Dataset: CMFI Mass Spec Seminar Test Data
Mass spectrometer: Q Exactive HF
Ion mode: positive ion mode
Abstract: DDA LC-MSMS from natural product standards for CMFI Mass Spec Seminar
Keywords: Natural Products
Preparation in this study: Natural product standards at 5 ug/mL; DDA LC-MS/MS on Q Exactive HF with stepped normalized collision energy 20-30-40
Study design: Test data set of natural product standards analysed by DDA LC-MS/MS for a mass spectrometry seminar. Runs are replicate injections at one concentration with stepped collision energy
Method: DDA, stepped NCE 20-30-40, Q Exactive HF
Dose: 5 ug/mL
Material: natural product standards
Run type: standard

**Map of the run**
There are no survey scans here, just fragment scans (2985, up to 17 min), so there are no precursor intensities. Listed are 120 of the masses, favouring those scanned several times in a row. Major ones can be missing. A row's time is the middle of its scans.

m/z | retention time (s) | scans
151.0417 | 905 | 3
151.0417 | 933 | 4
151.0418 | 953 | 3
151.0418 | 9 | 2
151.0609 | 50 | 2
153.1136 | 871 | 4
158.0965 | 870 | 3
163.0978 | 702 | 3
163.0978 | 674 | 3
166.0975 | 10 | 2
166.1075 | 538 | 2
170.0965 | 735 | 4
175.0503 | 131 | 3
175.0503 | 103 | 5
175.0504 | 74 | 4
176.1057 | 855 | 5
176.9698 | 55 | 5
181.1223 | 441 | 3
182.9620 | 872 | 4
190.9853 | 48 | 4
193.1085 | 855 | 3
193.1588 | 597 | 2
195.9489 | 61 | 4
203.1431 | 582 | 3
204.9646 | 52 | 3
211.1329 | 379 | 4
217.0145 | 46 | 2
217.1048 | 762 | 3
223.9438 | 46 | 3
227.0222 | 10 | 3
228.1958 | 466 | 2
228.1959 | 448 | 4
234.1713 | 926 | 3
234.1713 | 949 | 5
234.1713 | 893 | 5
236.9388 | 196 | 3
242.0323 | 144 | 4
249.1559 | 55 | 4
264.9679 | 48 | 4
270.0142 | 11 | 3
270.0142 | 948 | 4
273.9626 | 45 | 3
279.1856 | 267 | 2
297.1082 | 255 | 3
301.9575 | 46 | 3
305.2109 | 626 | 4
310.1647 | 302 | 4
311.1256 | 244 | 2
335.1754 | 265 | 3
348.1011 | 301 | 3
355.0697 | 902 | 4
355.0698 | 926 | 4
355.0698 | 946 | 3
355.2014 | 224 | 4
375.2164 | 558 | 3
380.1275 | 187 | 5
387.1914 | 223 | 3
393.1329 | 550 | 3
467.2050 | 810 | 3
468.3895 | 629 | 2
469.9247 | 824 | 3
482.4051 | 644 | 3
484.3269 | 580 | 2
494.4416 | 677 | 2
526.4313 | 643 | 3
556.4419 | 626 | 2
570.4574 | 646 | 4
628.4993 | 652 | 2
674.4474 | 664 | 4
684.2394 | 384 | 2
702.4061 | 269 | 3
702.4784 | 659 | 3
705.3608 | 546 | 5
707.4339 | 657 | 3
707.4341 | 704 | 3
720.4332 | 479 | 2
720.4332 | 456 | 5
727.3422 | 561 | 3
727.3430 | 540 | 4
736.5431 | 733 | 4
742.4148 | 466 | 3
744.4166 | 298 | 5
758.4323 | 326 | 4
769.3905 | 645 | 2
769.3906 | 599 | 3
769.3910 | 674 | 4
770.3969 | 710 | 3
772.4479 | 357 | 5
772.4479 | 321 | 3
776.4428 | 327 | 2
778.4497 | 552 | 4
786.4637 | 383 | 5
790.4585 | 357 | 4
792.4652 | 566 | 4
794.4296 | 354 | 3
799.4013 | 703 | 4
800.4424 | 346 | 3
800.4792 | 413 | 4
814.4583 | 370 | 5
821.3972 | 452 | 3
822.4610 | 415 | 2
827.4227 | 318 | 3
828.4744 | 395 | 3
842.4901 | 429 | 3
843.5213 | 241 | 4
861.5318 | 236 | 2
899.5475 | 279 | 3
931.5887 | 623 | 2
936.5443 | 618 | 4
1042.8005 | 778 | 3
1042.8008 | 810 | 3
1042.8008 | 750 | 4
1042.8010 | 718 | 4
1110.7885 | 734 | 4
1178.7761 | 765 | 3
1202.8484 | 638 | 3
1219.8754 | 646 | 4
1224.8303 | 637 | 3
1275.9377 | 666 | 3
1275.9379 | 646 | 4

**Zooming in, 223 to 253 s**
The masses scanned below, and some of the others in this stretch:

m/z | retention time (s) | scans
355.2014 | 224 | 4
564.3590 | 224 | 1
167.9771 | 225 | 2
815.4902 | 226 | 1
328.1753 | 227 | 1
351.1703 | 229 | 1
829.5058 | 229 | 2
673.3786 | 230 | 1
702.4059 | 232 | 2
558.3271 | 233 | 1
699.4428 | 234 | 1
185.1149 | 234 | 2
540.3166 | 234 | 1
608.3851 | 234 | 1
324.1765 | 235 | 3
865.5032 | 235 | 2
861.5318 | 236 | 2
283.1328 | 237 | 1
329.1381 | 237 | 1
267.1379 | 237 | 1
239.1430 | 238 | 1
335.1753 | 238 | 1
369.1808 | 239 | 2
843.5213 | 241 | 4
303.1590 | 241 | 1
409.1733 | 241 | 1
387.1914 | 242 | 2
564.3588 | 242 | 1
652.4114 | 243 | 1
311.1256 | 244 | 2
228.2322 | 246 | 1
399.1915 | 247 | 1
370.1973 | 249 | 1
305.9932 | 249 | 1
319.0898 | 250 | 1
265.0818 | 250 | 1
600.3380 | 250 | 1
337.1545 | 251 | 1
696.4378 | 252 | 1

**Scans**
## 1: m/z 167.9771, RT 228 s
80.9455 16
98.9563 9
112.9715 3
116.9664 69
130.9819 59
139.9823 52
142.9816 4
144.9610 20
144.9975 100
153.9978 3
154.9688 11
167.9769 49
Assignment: Likely inorganic or metal-containing ion.

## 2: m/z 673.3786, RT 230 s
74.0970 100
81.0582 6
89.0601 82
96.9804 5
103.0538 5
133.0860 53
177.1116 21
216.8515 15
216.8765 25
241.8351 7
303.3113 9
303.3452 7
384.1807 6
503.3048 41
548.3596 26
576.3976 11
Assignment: Low-mass fragments fit 133.0860 C6H13O3+, 103.0538 C8H7+, 89.0601 C4H9O2+.

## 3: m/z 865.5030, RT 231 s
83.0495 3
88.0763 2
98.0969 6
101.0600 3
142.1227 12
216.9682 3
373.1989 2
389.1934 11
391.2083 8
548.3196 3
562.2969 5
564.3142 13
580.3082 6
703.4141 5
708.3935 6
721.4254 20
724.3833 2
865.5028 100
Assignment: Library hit: Spiramycin; C43H74N2O14; [M+Na]+; COC1C(O)CC(=O)OC(C)CC=CC=CC(OC2CCC(N(C)C)C(C)O2)C(C)CC(CC=O)C1OC1OC(C)C(OC2CC(C)(O)C(O)C(C)O2)C(N(C)C)C1O. A positional isomer or stereoisomer could give the same spectrum.

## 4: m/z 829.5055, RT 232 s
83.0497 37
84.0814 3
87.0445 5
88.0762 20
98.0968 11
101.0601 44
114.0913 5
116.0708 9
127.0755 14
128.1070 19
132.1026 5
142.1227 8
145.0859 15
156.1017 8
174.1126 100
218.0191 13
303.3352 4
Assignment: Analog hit: Spiramycin | COC1C(O)CC(=O)OC(C)CC=CC=CC(OC2CCC(N(C)C)C(C)O2)C(C)CC(CC=O)C1OC1OC(C)C(OC2CC(C)(O)C(O)C(C)O2)C(N(C)C)C1O | [M+H]+ | delta -14.0157 | -CH2. Ion C42H73N2O14+, neutral C42H72N2O14. Probably one CH2 fewer (demethylated form or lower homolog); the site is not known. The scaffold is a hypothesis.

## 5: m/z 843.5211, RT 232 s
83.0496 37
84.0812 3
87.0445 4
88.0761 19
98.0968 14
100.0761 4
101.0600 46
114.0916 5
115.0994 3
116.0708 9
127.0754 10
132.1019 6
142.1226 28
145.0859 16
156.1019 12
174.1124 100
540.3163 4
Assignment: Putatively Spiramycin (C43H74N2O14, [M+H]+): COC1C(O)CC(=O)OC(C)CC=CC=CC(OC2CCC(N(C)C)C(C)O2)C(C)CC(CC=O)C1OC1OC(C)C(OC2CC(C)(O)C(O)C(C)O2)C(N(C)C)C1O

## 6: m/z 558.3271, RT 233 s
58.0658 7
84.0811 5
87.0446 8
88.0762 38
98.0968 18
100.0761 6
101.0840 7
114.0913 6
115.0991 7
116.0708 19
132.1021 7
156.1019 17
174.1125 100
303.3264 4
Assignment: Ion C28H48NO10+, likely [M+H]+ of C28H47NO10; structure open. Likely class: Organooxygen compounds.

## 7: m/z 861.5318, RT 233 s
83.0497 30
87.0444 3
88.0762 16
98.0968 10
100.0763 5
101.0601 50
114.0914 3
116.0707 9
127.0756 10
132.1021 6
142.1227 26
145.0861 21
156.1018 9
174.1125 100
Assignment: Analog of Spiramycin (COC1C(O)CC(=O)OC(C)CC=CC=CC(OC2CCC(N(C)C)C(C)O2)C(C)CC(CC=O)C1OC1OC(C)C(OC2CC(C)(O)C(O)C(C)O2)C(N(C)C)C1O); mass difference +18.0106, +H2O. Ion formula C43H77N2O15+. Most simply water added: a hydrated form, or a less dehydrated ion of the same compound, position undetermined. The scaffold is a hypothesis.

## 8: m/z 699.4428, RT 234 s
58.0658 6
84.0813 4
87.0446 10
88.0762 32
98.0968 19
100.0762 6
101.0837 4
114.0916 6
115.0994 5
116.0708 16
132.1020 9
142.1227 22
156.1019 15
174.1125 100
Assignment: C36H62N2O11, [M+H]+, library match (level 2). SMILES COC1C(O)CC(=O)OC(C)CC=CC=CC(OC2CCC(N(C)C)C(C)O2)C(C)CC(CC=O)C1OC1OC(C)C(O)C(N(C)C)C1O No standard was run, so an isomer is possible.

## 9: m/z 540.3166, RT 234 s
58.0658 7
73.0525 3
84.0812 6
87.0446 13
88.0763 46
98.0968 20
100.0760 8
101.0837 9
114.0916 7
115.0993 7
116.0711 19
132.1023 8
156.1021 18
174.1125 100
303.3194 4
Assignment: Comes out with scan 6, and the two masses fit one molecule, C28H47NO10, as [M+H]+ there and [M+H-H2O]+ here. That would make the ion C28H46NO9+.
Possible structures for C28H45NO9 [M+H]+ (probability):
- 0.16 COC1C=CC(=O)OC(C)CC=CC=CC(O)C(C)CC(CC=O)C1OC1OC(C)C(O)C(N(C)C)C1O
- 0.84 none of these

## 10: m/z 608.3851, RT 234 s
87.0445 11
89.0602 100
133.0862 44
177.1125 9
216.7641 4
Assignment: [M+NH4]+ of C26H54O14: HO-PEG13-OH, OCCOCCOCCOCCOCCOCCOCCOCCOCCOCCOCCOCCOCCO. Likely class: Organooxygen compounds.
Possible structures for C26H54O14 [M+NH4]+ (probability):
- 0.97 HO-PEG13-OH, OCCOCCOCCOCCOCCOCCOCCOCCOCCOCCOCCOCCOCCO
- 0.03 none of these

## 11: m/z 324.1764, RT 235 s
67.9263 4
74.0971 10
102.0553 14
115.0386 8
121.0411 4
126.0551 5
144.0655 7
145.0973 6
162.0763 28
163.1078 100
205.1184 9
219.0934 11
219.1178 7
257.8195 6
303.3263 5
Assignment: Ion C12H26N3O7+, likely [M+H]+ of C12H25N3O7; structure open. Likely class: Organooxygen compounds.
Possible structures for C12H25N3O7 [M+H]+ (probability):
- 0.27 4-O-(6-Amino-6-deoxy-glucopyranosyl)-2-deoxy-streptamine, NCC1OC(OC2C(N)CC(N)C(O)C2O)C(O)C(O)C1O
- 0.21 Paromamine, NC1CC(N)C(OC2OC(CO)C(O)C(O)C2N)C(O)C1O
- 0.10 Tobramycin, fragment AB or degraded, NC1CC(N)C(OC2OC(CO)C(O)C(N)C2O)C(O)C1O
- 0.42 none of these

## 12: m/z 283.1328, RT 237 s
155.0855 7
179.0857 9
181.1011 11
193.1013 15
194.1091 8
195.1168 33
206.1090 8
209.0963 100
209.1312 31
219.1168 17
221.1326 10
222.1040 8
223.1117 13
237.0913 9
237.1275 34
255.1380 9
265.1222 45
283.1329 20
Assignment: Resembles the [M+H-H2O]+ spectrum of Gibberellic acid (C=C1CC23CC1(O)CCC2C12C=CC(O)C(C)(C(=O)O1)C2C3C(=O)O, m/z 329.1384); the precursor differs by -CH2O2. Ion formula C18H19O3+. The link is tentative.

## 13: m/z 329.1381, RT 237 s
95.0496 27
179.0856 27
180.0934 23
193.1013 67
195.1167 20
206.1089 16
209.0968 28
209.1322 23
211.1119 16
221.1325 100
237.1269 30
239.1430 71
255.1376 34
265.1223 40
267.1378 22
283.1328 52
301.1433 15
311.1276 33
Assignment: The ion is C19H21O5+. Likely class: Prenol lipids.

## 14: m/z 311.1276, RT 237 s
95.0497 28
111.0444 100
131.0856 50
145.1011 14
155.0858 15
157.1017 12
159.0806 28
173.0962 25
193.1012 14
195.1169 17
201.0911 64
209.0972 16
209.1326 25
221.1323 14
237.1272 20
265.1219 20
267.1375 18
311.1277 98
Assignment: The ion is C19H19O4+.

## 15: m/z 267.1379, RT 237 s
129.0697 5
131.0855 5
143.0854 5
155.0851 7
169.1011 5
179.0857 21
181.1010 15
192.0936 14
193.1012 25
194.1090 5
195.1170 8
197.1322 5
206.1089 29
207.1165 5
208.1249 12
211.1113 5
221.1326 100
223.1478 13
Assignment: The ion is C18H19O2+.

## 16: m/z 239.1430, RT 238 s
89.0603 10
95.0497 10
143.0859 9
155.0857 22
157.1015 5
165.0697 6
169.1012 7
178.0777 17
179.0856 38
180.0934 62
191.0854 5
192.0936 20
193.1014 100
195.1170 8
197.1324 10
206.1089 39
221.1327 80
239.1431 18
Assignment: The ion is C17H19O+.

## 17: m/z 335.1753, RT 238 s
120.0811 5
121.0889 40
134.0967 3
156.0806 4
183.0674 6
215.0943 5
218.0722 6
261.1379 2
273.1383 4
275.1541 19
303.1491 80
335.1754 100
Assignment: The ion is C21H23N2O2+.
Possible structures for C21H22N2O2 [M+H]+ (probability):
- 0.14 C=CC12C=CCN3CCC4(C(=C(C(=O)OC)C1)Nc1ccccc14)C32
- 0.86 none of these

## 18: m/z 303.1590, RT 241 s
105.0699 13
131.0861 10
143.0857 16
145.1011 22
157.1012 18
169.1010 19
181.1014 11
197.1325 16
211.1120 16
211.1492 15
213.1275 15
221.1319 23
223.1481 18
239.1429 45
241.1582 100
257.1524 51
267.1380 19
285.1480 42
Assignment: The ion is C18H23O4+.

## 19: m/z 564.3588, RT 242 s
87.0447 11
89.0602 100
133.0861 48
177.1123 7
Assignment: [M+NH4]+ of C24H50O13: dodecaethylene glycol, OCCOCCOCCOCCOCCOCCOCCOCCOCCOCCOCCOCCO. Likely class: Organooxygen compounds.
Possible structures for C24H50O13 [M+NH4]+ (probability):
- 0.97 dodecaethylene glycol, OCCOCCOCCOCCOCCOCCOCCOCCOCCOCCOCCOCCO
- 0.03 none of these

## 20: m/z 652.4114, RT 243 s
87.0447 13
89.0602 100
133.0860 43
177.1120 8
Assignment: C28H58O15, [M+NH4]+: HO-PEG14-OH or an isomer (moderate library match). OCCOCCOCCOCCOCCOCCOCCOCCOCCOCCOCCOCCOCCOCCO

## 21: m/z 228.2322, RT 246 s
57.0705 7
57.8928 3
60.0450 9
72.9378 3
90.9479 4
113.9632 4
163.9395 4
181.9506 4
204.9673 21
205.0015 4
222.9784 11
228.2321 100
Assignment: Best ion formula, uncertain: C14H30NO+.

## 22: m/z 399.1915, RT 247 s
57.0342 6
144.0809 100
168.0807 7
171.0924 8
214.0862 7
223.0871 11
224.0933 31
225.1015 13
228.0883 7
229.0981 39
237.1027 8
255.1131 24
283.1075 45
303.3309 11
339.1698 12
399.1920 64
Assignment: Ion C22H27N2O5+, likely [M+H]+ of C22H26N2O5; structure open.

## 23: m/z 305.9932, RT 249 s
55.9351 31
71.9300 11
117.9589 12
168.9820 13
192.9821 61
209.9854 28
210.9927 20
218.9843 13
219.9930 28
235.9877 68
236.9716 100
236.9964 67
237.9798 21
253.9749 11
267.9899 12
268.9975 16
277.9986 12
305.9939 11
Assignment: Likely inorganic or metal-containing ion.

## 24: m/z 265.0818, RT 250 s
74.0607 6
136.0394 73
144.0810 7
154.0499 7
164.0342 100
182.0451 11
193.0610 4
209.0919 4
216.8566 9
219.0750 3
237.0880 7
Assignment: Ion C12H13N2O5+, likely [M+H]+ of C12H12N2O5; structure open.
Possible structures (probability):
- 0.20 Streptomyceamide B, CC1OC(=O)c2cccc(NC=O)c2OC(=O)C1N as [M+H]+
- 0.09 CC1OC(=O)C1NC(=O)c1cccc(NC=O)c1O as [M+H]+ (in silico)
- 0.06 N-(3-formamido-2-hydroxybenzoyl)-l-threonine, CC(O)C(NC(=O)c1cccc(NC=O)c1O)C(=O)O as [M+H-H2O]+
- 0.65 none of these

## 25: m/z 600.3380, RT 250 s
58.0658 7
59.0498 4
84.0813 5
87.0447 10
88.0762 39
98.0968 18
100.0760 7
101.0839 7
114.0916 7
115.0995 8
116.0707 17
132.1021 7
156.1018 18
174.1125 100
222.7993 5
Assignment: The ion is C30H50NO11+. Likely class: Organooxygen compounds.

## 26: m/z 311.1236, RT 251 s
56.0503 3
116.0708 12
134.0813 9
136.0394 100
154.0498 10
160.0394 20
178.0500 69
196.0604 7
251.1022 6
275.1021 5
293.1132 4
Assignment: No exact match. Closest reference: methyl 2-[(3-formamido-2-hydroxybenzoyl)amino]-3-hydroxybutanoate, COC(=O)C(NC(=O)c1cccc(NC=O)c1O)C(C)O ([M+H]+ 297.1081), shifted by +14.0157 (+CH2). So [M+H]+ of C14H18N2O6. The link is tentative.

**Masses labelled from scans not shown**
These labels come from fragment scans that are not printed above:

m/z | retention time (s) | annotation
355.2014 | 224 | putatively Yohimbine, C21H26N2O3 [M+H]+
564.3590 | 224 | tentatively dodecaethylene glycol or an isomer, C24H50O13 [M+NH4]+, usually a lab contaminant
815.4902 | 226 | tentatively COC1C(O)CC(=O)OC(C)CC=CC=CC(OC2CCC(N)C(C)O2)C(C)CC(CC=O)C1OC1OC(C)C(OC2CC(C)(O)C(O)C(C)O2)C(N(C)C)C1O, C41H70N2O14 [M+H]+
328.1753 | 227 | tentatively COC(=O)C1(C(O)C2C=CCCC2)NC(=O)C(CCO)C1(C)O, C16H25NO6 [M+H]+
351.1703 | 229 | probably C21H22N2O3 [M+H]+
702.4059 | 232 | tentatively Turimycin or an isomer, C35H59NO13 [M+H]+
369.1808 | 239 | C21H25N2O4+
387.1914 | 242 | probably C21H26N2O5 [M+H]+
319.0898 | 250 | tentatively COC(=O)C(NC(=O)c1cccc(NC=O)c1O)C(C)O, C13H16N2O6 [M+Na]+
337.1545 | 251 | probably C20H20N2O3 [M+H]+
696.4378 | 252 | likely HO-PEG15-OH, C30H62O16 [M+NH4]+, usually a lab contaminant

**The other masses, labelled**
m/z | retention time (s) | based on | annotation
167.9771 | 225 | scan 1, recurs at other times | probably an inorganic or metal-containing ion (perhaps background, or a peak's tail)
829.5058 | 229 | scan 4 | probably C42H72N2O14 [M+H]+
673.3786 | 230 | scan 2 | not assigned
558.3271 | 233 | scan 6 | probably C28H47NO10 [M+H]+
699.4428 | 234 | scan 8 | putatively COC1C(O)CC(=O)OC(C)CC=CC=CC(OC2CCC(N(C)C)C(C)O2)C(C)CC(CC=O)C1OC1OC(C)C(O)C(N(C)C)C1O, C36H62N2O11 [M+H]+
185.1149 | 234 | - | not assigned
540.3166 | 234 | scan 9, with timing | probably [M+H-H2O]+ of the molecule that gives 558.3271 (C28H47NO10)
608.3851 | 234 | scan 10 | HO-PEG13-OH, C26H54O14 [M+NH4]+, usually a lab contaminant
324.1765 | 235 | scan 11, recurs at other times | probably C12H25N3O7 [M+H]+ (perhaps background, or a peak's tail)
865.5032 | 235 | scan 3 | putatively Spiramycin, C43H74N2O14 [M+Na]+
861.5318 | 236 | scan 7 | C43H77N2O15+
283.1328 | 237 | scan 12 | C18H19O3+
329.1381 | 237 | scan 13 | C19H21O5+
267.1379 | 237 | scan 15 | C18H19O2+
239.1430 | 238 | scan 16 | C17H19O+
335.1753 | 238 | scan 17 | C21H23N2O2+
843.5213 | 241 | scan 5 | putatively Spiramycin, C43H74N2O14 [M+H]+
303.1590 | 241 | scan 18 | C18H23O4+
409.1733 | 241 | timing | probably [M+Na]+ of the molecule that gives 387.1914 (C21H26N2O5)
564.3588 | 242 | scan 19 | dodecaethylene glycol, C24H50O13 [M+NH4]+, usually a lab contaminant
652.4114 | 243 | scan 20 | tentatively HO-PEG14-OH or an isomer, C28H58O15 [M+NH4]+, usually a lab contaminant
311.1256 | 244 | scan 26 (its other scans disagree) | probably C14H18N2O6 [M+H]+
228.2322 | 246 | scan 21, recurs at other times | tentatively C14H30NO+ (perhaps background, or a peak's tail)
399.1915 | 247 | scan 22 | probably C22H26N2O5 [M+H]+
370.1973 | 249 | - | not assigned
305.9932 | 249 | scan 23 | probably an inorganic or metal-containing ion
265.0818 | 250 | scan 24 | probably C12H12N2O5 [M+H]+
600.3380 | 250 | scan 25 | C30H50NO11+

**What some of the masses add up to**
- At 233 s, 2 masses probably come from one molecule, C28H47NO10: 558.3271 [M+H]+ and 540.3166 [M+H-H2O]+.
- At 242 s, 2 masses probably come from one molecule, C21H26N2O5: 387.1914 [M+H]+ and 409.1733 [M+Na]+.